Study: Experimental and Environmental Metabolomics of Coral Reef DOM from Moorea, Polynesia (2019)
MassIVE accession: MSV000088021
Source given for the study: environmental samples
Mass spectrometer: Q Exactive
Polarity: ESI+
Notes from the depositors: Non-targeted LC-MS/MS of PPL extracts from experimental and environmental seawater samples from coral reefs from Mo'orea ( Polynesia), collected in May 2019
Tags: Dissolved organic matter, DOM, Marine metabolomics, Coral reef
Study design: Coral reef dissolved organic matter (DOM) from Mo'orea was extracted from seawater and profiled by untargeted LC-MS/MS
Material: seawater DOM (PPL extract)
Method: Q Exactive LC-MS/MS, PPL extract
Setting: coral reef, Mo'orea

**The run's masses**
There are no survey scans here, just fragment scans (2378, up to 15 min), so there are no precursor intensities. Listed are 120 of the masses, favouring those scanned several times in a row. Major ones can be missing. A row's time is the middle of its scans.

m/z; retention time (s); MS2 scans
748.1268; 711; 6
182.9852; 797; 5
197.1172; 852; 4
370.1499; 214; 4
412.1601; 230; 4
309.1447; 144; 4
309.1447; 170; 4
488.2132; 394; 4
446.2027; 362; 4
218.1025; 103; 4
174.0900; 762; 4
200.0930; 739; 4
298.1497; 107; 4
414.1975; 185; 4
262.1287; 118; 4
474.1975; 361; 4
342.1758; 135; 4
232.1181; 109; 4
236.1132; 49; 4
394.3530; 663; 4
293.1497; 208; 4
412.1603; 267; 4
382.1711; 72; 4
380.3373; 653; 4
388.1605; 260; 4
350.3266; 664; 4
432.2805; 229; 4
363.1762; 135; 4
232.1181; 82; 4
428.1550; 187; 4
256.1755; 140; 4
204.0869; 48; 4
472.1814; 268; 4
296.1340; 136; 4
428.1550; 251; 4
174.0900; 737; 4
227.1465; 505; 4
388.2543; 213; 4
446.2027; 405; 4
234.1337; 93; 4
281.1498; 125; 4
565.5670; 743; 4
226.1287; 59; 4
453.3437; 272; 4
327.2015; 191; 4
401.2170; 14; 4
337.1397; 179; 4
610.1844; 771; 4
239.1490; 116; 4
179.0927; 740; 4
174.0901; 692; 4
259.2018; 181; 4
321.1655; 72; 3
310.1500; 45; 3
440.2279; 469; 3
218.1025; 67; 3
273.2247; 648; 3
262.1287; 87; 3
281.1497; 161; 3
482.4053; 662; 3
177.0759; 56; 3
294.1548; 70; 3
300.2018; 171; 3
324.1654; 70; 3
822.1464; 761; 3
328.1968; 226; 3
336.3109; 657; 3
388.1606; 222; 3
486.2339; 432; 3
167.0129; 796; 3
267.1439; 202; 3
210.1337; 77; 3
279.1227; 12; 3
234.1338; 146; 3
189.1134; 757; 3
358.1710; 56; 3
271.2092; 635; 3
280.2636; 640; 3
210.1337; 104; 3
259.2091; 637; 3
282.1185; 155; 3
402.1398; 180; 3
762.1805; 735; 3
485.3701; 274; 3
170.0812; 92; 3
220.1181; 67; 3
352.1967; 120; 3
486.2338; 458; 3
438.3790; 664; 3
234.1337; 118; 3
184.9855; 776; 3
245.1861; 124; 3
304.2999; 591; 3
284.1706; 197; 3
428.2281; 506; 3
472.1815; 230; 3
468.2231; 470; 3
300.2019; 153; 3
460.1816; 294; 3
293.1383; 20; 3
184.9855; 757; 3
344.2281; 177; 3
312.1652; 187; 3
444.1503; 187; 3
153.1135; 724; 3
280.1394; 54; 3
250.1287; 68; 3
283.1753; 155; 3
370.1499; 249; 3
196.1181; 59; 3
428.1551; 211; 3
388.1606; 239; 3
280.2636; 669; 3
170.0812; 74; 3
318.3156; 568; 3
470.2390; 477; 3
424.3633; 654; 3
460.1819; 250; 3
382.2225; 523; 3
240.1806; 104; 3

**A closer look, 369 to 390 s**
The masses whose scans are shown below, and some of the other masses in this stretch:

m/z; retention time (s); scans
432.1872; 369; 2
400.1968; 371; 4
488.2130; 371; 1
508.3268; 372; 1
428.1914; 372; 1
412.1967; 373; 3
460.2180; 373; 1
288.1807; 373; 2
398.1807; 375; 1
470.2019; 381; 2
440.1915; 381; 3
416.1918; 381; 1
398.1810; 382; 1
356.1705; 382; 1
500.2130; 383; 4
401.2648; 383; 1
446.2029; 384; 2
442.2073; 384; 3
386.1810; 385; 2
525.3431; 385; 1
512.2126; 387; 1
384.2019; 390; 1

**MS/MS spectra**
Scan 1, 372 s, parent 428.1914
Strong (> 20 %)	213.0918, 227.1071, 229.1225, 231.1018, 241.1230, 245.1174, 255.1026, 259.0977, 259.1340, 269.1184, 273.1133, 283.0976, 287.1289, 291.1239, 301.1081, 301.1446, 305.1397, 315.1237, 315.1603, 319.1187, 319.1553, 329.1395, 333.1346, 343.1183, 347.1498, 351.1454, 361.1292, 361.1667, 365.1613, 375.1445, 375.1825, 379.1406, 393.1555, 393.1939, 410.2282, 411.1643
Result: C20H30NO9+; most likely C20H26O9 as [M+NH4]+. No structure assigned. Confidence 0.96.
Fragment ions: 411.1643 = C20H27O9+; 393.1555 = C20H25O8+; 375.1445 = C20H23O7+; 361.1292 = C19H21O7+; 347.1498 = C19H23O6+; 343.1183 = C19H19O6+; 329.1395 = C19H21O5+; 319.1187 = C17H19O6+; 315.1603 = C19H23O4+; 315.1237 = C18H19O5+; 301.1446 = C18H21O4+; 301.1081 = C17H17O5+; 291.1239 = C16H19O5+; 287.1289 = C17H19O4+; 283.0976 = C17H15O4+; 269.1184 = C17H17O3+; 259.1340 = C16H19O3+; 245.1174 = C15H17O3+; 231.1018 = C14H15O3+; 229.1225 = C15H17O2+; 227.1071 = C15H15O2+; 213.0918 = C14H13O2+

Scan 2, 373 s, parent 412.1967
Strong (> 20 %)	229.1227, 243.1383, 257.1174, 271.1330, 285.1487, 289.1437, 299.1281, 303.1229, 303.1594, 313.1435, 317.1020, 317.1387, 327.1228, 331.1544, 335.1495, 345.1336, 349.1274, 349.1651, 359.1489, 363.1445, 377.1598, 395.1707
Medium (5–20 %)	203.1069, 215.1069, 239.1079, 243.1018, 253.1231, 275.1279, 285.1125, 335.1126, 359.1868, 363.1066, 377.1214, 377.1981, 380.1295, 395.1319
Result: C20H30NO8+; most likely C20H26O8 as [M+NH4]+. No structure assigned. Confidence 0.98.
Fragment ions: 395.1707 = C20H27O8+; 377.1598 = C20H25O7+; 363.1445 = C19H23O7+; 359.1489 = C20H23O6+; 349.1651 = C19H25O6+; 349.1274 = C18H21O7+; 345.1336 = C19H21O6+; 335.1495 = C18H23O6+; 335.1126 = C17H19O7+; 331.1544 = C19H23O5+; 327.1228 = C19H19O5+; 317.1387 = C18H21O5+; 317.1020 = C17H17O6+; 313.1435 = C19H21O4+; 303.1594 = C18H23O4+; 303.1229 = C17H19O5+; 299.1281 = C18H19O4+; 289.1437 = C17H21O4+; 285.1487 = C18H21O3+; 285.1125 = C17H17O4+; 275.1279 = C16H19O4+; 271.1330 = C17H19O3+; 253.1231 = C17H17O2+; 243.1383 = C16H19O2+; 229.1227 = C15H17O2+; 215.1069 = C14H15O2+; 203.1069 = C13H15O2+

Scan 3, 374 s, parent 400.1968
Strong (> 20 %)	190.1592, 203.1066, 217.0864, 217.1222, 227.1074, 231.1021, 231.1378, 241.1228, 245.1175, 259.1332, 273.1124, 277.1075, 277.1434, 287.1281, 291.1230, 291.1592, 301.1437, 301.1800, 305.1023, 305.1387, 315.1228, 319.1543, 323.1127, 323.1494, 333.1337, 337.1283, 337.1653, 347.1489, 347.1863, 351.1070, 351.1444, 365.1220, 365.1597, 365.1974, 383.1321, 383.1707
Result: Composition C19H30NO8+; not identified further. Confidence 1.00.
Fragment ions: 383.1707 = C19H27O8+; 365.1597 = C19H25O7+; 351.1444 = C18H23O7+; 347.1489 = C19H23O6+; 337.1653 = C18H25O6+; 337.1283 = C17H21O7+; 333.1337 = C18H21O6+; 323.1494 = C17H23O6+; 323.1127 = C16H19O7+; 319.1543 = C18H23O5+; 315.1228 = C18H19O5+; 305.1387 = C17H21O5+; 305.1023 = C16H17O6+; 301.1437 = C18H21O4+; 291.1592 = C17H23O4+; 291.1230 = C16H19O5+; 287.1281 = C17H19O4+; 277.1434 = C16H21O4+; 273.1124 = C16H17O4+; 259.1332 = C16H19O3+; 241.1228 = C16H17O2+; 231.1378 = C15H19O2+; 217.1222 = C14H17O2+; 217.0864 = C13H13O3+; 203.1066 = C13H15O2+; 190.1592 = C13H20N+

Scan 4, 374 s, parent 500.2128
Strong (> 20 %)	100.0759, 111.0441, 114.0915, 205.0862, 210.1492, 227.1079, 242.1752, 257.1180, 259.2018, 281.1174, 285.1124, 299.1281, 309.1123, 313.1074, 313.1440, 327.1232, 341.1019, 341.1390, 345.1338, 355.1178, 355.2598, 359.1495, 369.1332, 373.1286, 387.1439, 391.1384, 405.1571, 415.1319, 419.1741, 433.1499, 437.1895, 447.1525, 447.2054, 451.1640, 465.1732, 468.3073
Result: Composition C23H34NO11+; not identified further. Confidence 1.00.
Fragment ions: 437.1895 = C18H31NO11+•; 433.1499 = C22H25O9+; 391.1384 = C20H23O8+; 387.1439 = C21H23O7+; 373.1286 = C20H21O7+; 369.1332 = C21H21O6+; 359.1495 = C20H23O6+; 355.1178 = C20H19O6+; 341.1390 = C20H21O5+; 257.1180 = C16H17O3+; 242.1752 = C13H24NO3+; 210.1492 = C12H20NO2+; 205.0862 = C12H13O3+; 111.0441 = C6H7O2+

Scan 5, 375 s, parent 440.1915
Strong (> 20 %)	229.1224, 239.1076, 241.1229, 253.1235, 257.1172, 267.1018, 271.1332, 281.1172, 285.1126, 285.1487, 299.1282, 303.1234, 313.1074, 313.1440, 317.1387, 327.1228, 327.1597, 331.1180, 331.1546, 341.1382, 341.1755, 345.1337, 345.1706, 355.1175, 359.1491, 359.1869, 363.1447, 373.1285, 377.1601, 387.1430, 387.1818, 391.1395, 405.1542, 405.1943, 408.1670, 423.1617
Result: C21H30NO9+; most likely C21H26O9 as [M+NH4]+. No structure assigned. Confidence 0.98.
Fragment ions: 405.1542 = C21H25O8+; 391.1395 = C20H23O8+; 387.1430 = C21H23O7+; 377.1601 = C20H25O7+; 373.1285 = C20H21O7+; 363.1447 = C19H23O7+; 359.1491 = C20H23O6+; 355.1175 = C20H19O6+; 345.1706 = C20H25O5+; 345.1337 = C19H21O6+; 341.1382 = C20H21O5+; 331.1546 = C19H23O5+; 331.1180 = C18H19O6+; 327.1597 = C20H23O4+; 327.1228 = C19H19O5+; 317.1387 = C18H21O5+; 313.1440 = C19H21O4+; 313.1074 = C18H17O5+; 303.1234 = C17H19O5+; 299.1282 = C18H19O4+; 285.1487 = C18H21O3+; 281.1172 = C18H17O3+; 271.1332 = C17H19O3+; 257.1172 = C16H17O3+; 241.1229 = C16H17O2+; 239.1076 = C16H15O2+; 229.1224 = C15H17O2+

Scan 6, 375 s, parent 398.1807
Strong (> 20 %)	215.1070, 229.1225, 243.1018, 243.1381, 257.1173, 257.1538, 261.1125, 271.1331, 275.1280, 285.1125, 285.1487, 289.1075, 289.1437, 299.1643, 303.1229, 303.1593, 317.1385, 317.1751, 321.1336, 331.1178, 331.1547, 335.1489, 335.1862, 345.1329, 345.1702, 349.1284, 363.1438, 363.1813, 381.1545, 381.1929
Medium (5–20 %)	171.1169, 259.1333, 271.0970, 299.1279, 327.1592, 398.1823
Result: C19H28NO8+; most likely C19H24O8 as [M+NH4]+. No structure assigned. Confidence 0.98.
Fragment ions: 398.1823 = C19H28NO8+ precursor; 381.1545 = C19H25O8+; 363.1438 = C19H23O7+; 349.1284 = C18H21O7+; 345.1329 = C19H21O6+; 335.1489 = C18H23O6+; 331.1178 = C18H19O6+; 321.1336 = C17H21O6+; 317.1385 = C18H21O5+; 303.1593 = C18H23O4+; 303.1229 = C17H19O5+; 299.1279 = C18H19O4+; 289.1437 = C17H21O4+; 289.1075 = C16H17O5+; 285.1487 = C18H21O3+; 285.1125 = C17H17O4+; 275.1280 = C16H19O4+; 271.1331 = C17H19O3+; 271.0970 = C16H15O4+; 261.1125 = C15H17O4+; 259.1333 = C16H19O3+; 257.1538 = C17H21O2+; 257.1173 = C16H17O3+; 243.1381 = C16H19O2+; 229.1225 = C15H17O2+; 215.1070 = C14H15O2+; 171.1169 = C13H15+

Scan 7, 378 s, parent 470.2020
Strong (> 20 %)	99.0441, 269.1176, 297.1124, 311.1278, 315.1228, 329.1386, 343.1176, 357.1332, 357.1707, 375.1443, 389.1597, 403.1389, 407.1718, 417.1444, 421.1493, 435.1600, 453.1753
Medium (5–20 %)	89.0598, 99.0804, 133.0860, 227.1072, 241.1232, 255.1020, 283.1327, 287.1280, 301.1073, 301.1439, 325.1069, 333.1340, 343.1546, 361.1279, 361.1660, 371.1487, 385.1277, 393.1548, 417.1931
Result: C22H32NO10+; most likely C22H28O10 as [M+NH4]+. No structure assigned. Confidence 0.91.
Fragment ions: 453.1753 = C22H29O10+; 421.1493 = C21H25O9+; 403.1389 = C21H23O8+; 393.1548 = C20H25O8+; 389.1597 = C21H25O7+; 385.1277 = C21H21O7+; 375.1443 = C20H23O7+; 371.1487 = C21H23O6+; 361.1279 = C19H21O7+; 357.1707 = C21H25O5+; 357.1332 = C20H21O6+; 343.1546 = C20H23O5+; 343.1176 = C19H19O6+; 333.1340 = C18H21O6+; 329.1386 = C19H21O5+; 325.1069 = C19H17O5+; 311.1278 = C19H19O4+; 301.1439 = C18H21O4+; 287.1280 = C17H19O4+; 255.1020 = C16H15O3+; 241.1232 = C16H17O2+; 227.1072 = C15H15O2+; 133.0860 = C6H13O3+; 99.0804 = C6H11O+; 99.0441 = C5H7O2+; 89.0598 = C4H9O2+

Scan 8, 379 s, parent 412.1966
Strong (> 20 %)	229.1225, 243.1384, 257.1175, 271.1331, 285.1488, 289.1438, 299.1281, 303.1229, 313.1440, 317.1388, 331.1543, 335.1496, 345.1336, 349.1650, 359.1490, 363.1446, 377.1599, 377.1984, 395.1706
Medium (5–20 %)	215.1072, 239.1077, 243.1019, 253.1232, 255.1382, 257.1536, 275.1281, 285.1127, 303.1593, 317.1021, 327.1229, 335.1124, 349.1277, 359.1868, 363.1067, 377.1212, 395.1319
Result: C20H30NO8+; most likely C20H26O8 as [M+NH4]+. No structure assigned. Confidence 0.98.
Fragment ions: 395.1706 = C20H27O8+; 377.1599 = C20H25O7+; 363.1446 = C19H23O7+; 359.1490 = C20H23O6+; 349.1650 = C19H25O6+; 349.1277 = C18H21O7+; 345.1336 = C19H21O6+; 335.1496 = C18H23O6+; 335.1124 = C17H19O7+; 331.1543 = C19H23O5+; 327.1229 = C19H19O5+; 317.1388 = C18H21O5+; 317.1021 = C17H17O6+; 313.1440 = C19H21O4+; 303.1593 = C18H23O4+; 303.1229 = C17H19O5+; 299.1281 = C18H19O4+; 289.1438 = C17H21O4+; 285.1488 = C18H21O3+; 285.1127 = C17H17O4+; 275.1281 = C16H19O4+; 271.1331 = C17H19O3+; 257.1536 = C17H21O2+; 255.1382 = C17H19O2+; 253.1232 = C17H17O2+; 243.1384 = C16H19O2+; 229.1225 = C15H17O2+; 215.1072 = C14H15O2+

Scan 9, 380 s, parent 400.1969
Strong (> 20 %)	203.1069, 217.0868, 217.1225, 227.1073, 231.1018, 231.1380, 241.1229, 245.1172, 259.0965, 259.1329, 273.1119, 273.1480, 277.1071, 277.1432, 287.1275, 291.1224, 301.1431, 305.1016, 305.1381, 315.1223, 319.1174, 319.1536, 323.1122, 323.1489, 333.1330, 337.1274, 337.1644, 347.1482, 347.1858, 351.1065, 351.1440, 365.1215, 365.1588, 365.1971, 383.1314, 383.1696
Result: C19H30NO8+; most likely C19H26O8 as [M+NH4]+. No structure assigned. Confidence 0.99.
Fragment ions: 383.1696 = C19H27O8+; 365.1588 = C19H25O7+; 351.1440 = C18H23O7+; 347.1482 = C19H23O6+; 337.1644 = C18H25O6+; 333.1330 = C18H21O6+; 323.1489 = C17H23O6+; 323.1122 = C16H19O7+; 319.1536 = C18H23O5+; 319.1174 = C17H19O6+; 315.1223 = C18H19O5+; 305.1381 = C17H21O5+; 305.1016 = C16H17O6+; 301.1431 = C18H21O4+; 291.1224 = C16H19O5+; 287.1275 = C17H19O4+; 277.1432 = C16H21O4+; 273.1480 = C17H21O3+; 273.1119 = C16H17O4+; 259.1329 = C16H19O3+; 241.1229 = C16H17O2+; 231.1380 = C15H19O2+; 217.1225 = C14H17O2+; 217.0868 = C13H13O3+; 203.1069 = C13H15O2+

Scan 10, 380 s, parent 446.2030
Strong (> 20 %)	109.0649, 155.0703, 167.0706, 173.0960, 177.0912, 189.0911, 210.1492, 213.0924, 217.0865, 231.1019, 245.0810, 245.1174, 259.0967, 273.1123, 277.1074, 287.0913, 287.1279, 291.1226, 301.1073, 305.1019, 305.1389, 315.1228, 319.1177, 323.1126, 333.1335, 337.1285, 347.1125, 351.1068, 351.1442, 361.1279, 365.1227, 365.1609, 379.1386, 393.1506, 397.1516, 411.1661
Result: Composition C20H32NO10+; not identified further. Confidence 0.99.
Fragment ions: 411.1661 = C20H27O9+; 379.1386 = C19H23O8+; 365.1227 = C18H21O8+; 361.1279 = C19H21O7+; 351.1442 = C18H23O7+; 351.1068 = C17H19O8+; 347.1125 = C18H19O7+; 337.1285 = C17H21O7+; 333.1335 = C18H21O6+; 319.1177 = C17H19O6+; 315.1228 = C18H19O5+; 305.1389 = C17H21O5+; 301.1073 = C17H17O5+; 287.1279 = C17H19O4+; 245.1174 = C15H17O3+; 245.0810 = C14H13O4+; 231.1019 = C14H15O3+; 217.0865 = C13H13O3+; 210.1492 = C12H20NO2+; 189.0911 = C12H13O2+; 177.0912 = C11H13O2+; 173.0960 = C12H13O+; 167.0706 = C9H11O3+; 155.0703 = C8H11O3+; 109.0649 = C7H9O+

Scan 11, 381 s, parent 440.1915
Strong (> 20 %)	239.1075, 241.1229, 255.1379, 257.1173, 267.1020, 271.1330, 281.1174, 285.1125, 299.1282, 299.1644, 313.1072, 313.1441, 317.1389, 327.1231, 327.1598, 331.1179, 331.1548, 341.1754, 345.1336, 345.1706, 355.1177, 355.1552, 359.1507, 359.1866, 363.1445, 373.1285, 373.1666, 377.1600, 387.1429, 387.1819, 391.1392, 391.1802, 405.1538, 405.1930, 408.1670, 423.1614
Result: C21H30NO9+; most likely C21H26O9 as [M+NH4]+. No structure assigned. Confidence 0.98.
Fragment ions: 405.1538 = C21H25O8+; 391.1392 = C20H23O8+; 377.1600 = C20H25O7+; 373.1285 = C20H21O7+; 363.1445 = C19H23O7+; 355.1177 = C20H19O6+; 345.1706 = C20H25O5+; 345.1336 = C19H21O6+; 331.1548 = C19H23O5+; 331.1179 = C18H19O6+; 327.1598 = C20H23O4+; 327.1231 = C19H19O5+; 317.1389 = C18H21O5+; 313.1441 = C19H21O4+; 313.1072 = C18H17O5+; 299.1644 = C19H23O3+; 299.1282 = C18H19O4+; 281.1174 = C18H17O3+; 271.1330 = C17H19O3+; 257.1173 = C16H17O3+; 255.1379 = C17H19O2+; 241.1229 = C16H17O2+; 239.1075 = C16H15O2+

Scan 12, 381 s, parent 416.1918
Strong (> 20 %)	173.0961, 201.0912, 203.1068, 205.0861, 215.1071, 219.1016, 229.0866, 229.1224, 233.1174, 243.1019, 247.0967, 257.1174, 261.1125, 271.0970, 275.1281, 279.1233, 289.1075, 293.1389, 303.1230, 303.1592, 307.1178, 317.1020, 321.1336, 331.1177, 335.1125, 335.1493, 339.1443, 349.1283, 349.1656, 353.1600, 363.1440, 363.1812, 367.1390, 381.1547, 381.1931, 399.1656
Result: C19H30NO9+; most likely C19H26O9 as [M+NH4]+. No structure assigned. Confidence 0.99.
Fragment ions: 399.1656 = C19H27O9+; 381.1547 = C19H25O8+; 367.1390 = C18H23O8+; 363.1440 = C19H23O7+; 353.1600 = C18H25O7+; 349.1283 = C18H21O7+; 339.1443 = C17H23O7+; 335.1493 = C18H23O6+; 335.1125 = C17H19O7+; 331.1177 = C18H19O6+; 321.1336 = C17H21O6+; 317.1020 = C17H17O6+; 307.1178 = C16H19O6+; 303.1592 = C18H23O4+; 303.1230 = C17H19O5+; 293.1389 = C16H21O5+; 289.1075 = C16H17O5+; 279.1233 = C15H19O5+; 275.1281 = C16H19O4+; 271.0970 = C16H15O4+; 257.1174 = C16H17O3+; 233.1174 = C14H17O3+; 219.1016 = C13H15O3+; 215.1071 = C14H15O2+; 205.0861 = C12H13O3+; 203.1068 = C13H15O2+; 201.0912 = C13H13O2+; 173.0961 = C12H13O+

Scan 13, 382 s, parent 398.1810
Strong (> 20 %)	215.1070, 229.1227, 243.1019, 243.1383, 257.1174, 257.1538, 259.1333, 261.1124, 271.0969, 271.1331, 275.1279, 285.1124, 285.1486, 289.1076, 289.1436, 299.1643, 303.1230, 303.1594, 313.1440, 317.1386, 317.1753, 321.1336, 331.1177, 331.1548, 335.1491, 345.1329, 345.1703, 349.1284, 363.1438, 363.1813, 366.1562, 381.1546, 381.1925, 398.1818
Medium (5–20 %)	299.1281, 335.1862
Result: C19H28NO8+; most likely C19H24O8 as [M+NH4]+. No structure assigned. Confidence 0.98.
Fragment ions: 398.1818 = C19H28NO8+ precursor; 381.1546 = C19H25O8+; 363.1438 = C19H23O7+; 349.1284 = C18H21O7+; 345.1329 = C19H21O6+; 335.1491 = C18H23O6+; 331.1177 = C18H19O6+; 321.1336 = C17H21O6+; 317.1386 = C18H21O5+; 303.1594 = C18H23O4+; 303.1230 = C17H19O5+; 299.1281 = C18H19O4+; 289.1436 = C17H21O4+; 289.1076 = C16H17O5+; 285.1486 = C18H21O3+; 285.1124 = C17H17O4+; 275.1279 = C16H19O4+; 271.1331 = C17H19O3+; 271.0969 = C16H15O4+; 261.1124 = C15H17O4+; 259.1333 = C16H19O3+; 257.1538 = C17H21O2+; 257.1174 = C16H17O3+; 243.1383 = C16H19O2+; 229.1227 = C15H17O2+; 215.1070 = C14H15O2+

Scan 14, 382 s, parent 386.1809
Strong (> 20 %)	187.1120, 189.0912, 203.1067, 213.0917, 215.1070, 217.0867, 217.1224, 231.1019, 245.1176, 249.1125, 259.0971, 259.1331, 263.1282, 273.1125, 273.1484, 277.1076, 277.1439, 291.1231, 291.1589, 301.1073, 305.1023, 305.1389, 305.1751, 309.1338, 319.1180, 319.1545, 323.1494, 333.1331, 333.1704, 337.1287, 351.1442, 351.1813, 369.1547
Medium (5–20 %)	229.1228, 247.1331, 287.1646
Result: C18H28NO8+; most likely C18H24O8 as [M+NH4]+. No structure assigned. Confidence 0.99.
Fragment ions: 369.1547 = C18H25O8+; 351.1442 = C18H23O7+; 337.1287 = C17H21O7+; 333.1331 = C18H21O6+; 323.1494 = C17H23O6+; 319.1180 = C17H19O6+; 309.1338 = C16H21O6+; 305.1389 = C17H21O5+; 305.1023 = C16H17O6+; 301.1073 = C17H17O5+; 291.1589 = C17H23O4+; 291.1231 = C16H19O5+; 277.1439 = C16H21O4+; 277.1076 = C15H17O5+; 273.1484 = C17H21O3+; 273.1125 = C16H17O4+; 263.1282 = C15H19O4+; 259.1331 = C16H19O3+; 259.0971 = C15H15O4+; 249.1125 = C14H17O4+; 247.1331 = C15H19O3+; 245.1176 = C15H17O3+; 229.1228 = C15H17O2+; 217.1224 = C14H17O2+; 203.1067 = C13H15O2+; 189.0912 = C12H13O2+; 187.1120 = C13H15O+

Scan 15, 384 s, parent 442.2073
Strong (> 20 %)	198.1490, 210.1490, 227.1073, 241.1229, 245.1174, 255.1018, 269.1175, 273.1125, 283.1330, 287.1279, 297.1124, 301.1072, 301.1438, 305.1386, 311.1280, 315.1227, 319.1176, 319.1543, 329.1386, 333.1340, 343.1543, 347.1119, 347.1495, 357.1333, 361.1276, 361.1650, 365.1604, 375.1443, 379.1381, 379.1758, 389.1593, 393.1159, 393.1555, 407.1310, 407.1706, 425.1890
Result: Composition C21H32NO9+; not identified further. Confidence 1.00.
Fragment ions: 407.1706 = C21H27O8+; 393.1555 = C20H25O8+; 389.1593 = C21H25O7+; 379.1758 = C20H27O7+; 379.1381 = C19H23O8+; 375.1443 = C20H23O7+; 365.1604 = C19H25O7+; 361.1650 = C20H25O6+; 361.1276 = C19H21O7+; 357.1333 = C20H21O6+; 347.1495 = C19H23O6+; 347.1119 = C18H19O7+; 343.1543 = C20H23O5+; 333.1340 = C18H21O6+; 329.1386 = C19H21O5+; 319.1543 = C18H23O5+; 315.1227 = C18H19O5+; 311.1280 = C19H19O4+; 305.1386 = C17H21O5+; 301.1438 = C18H21O4+; 297.1124 = C18H17O4+; 283.1330 = C18H19O3+; 245.1174 = C15H17O3+; 241.1229 = C16H17O2+; 227.1073 = C15H15O2+; 210.1490 = C12H20NO2+; 198.1490 = C11H20NO2+

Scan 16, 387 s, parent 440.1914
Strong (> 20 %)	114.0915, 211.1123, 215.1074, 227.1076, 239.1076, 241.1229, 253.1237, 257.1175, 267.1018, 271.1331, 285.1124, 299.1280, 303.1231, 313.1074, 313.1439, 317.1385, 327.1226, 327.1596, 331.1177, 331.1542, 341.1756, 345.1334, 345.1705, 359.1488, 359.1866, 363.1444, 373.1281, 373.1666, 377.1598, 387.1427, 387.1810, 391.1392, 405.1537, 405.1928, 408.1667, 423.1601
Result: Composition C21H30NO9+; not identified further. Confidence 0.99.
Fragment ions: 408.1667 = C20H26NO8+; 405.1537 = C21H25O8+; 391.1392 = C20H23O8+; 377.1598 = C20H25O7+; 373.1281 = C20H21O7+; 363.1444 = C19H23O7+; 359.1488 = C20H23O6+; 345.1705 = C20H25O5+; 345.1334 = C19H21O6+; 331.1542 = C19H23O5+; 331.1177 = C18H19O6+; 327.1596 = C20H23O4+; 327.1226 = C19H19O5+; 317.1385 = C18H21O5+; 313.1439 = C19H21O4+; 313.1074 = C18H17O5+; 303.1231 = C17H19O5+; 299.1280 = C18H19O4+; 271.1331 = C17H19O3+; 257.1175 = C16H17O3+; 241.1229 = C16H17O2+; 239.1076 = C16H15O2+; 227.1076 = C15H15O2+; 215.1074 = C14H15O2+; 211.1123 = C15H15O+

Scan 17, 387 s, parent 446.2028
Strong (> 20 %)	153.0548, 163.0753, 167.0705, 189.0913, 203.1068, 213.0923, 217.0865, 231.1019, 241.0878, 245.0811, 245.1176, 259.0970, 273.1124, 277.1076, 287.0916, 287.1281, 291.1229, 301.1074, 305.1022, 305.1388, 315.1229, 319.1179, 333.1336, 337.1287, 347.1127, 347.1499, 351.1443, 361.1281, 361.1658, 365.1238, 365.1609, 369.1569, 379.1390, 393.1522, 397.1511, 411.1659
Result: C20H32NO10+; most likely C20H28O10 as [M+NH4]+. No structure assigned. Confidence 0.98.
Fragment ions: 411.1659 = C20H27O9+; 379.1390 = C19H23O8+; 365.1238 = C18H21O8+; 361.1281 = C19H21O7+; 351.1443 = C18H23O7+; 347.1499 = C19H23O6+; 347.1127 = C18H19O7+; 337.1287 = C17H21O7+; 333.1336 = C18H21O6+; 319.1179 = C17H19O6+; 315.1229 = C18H19O5+; 305.1388 = C17H21O5+; 301.1074 = C17H17O5+; 287.1281 = C17H19O4+; 245.1176 = C15H17O3+; 245.0811 = C14H13O4+; 231.1019 = C14H15O3+; 217.0865 = C13H13O3+; 203.1068 = C13H15O2+; 189.0913 = C12H13O2+; 167.0705 = C9H11O3+; 163.0753 = C10H11O2+; 153.0548 = C8H9O3+

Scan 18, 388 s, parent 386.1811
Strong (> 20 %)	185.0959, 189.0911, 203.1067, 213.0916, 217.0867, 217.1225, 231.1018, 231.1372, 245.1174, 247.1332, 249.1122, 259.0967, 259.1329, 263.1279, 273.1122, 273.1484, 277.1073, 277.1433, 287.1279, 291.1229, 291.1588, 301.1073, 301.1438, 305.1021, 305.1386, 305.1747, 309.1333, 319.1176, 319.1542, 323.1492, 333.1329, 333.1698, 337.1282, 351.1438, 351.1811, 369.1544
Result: C18H28NO8+; most likely C18H24O8 as [M+NH4]+. No structure assigned. Confidence 0.99.
Fragment ions: 369.1544 = C18H25O8+; 351.1438 = C18H23O7+; 337.1282 = C17H21O7+; 333.1329 = C18H21O6+; 323.1492 = C17H23O6+; 319.1176 = C17H19O6+; 309.1333 = C16H21O6+; 305.1386 = C17H21O5+; 305.1021 = C16H17O6+; 301.1073 = C17H17O5+; 291.1588 = C17H23O4+; 291.1229 = C16H19O5+; 287.1279 = C17H19O4+; 277.1433 = C16H21O4+; 277.1073 = C15H17O5+; 273.1484 = C17H21O3+; 273.1122 = C16H17O4+; 263.1279 = C15H19O4+; 259.1329 = C16H19O3+; 259.0967 = C15H15O4+; 249.1122 = C14H17O4+; 247.1332 = C15H19O3+; 245.1174 = C15H17O3+; 231.1372 = C15H19O2+; 217.1225 = C14H17O2+; 203.1067 = C13H15O2+; 189.0911 = C12H13O2+; 185.0959 = C13H13O+

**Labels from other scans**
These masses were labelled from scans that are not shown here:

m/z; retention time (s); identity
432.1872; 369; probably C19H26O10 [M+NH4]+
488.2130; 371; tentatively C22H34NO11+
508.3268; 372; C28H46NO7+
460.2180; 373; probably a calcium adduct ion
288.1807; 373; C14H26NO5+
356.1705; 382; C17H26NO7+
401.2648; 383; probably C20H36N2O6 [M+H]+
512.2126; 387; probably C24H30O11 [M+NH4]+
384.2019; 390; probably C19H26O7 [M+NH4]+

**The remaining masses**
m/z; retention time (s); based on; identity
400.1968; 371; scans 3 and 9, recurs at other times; probably C19H26O8 [M+NH4]+ (perhaps background, or a peak's tail)
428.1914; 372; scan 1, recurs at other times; probably C20H26O9 [M+NH4]+ (perhaps background, or a peak's tail)
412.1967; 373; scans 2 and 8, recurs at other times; probably C20H26O8 [M+NH4]+ (perhaps background, or a peak's tail)
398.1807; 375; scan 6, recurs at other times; probably C19H24O8 [M+NH4]+ (perhaps background, or a peak's tail)
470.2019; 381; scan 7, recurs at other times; probably C22H28O10 [M+NH4]+ (perhaps background, or a peak's tail)
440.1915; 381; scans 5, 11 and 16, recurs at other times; probably C21H26O9 [M+NH4]+ (perhaps background, or a peak's tail)
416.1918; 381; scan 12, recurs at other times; probably C19H26O9 [M+NH4]+ (perhaps background, or a peak's tail)
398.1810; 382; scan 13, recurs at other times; probably C19H24O8 [M+NH4]+ (perhaps background, or a peak's tail)
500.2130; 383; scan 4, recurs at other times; C23H34NO11+ (perhaps background, or a peak's tail)
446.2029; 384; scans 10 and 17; probably C20H28O10 [M+NH4]+
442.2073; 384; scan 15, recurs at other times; C21H32NO9+ (perhaps background, or a peak's tail)
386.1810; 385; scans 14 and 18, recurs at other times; probably C18H24O8 [M+NH4]+ (perhaps background, or a peak's tail)
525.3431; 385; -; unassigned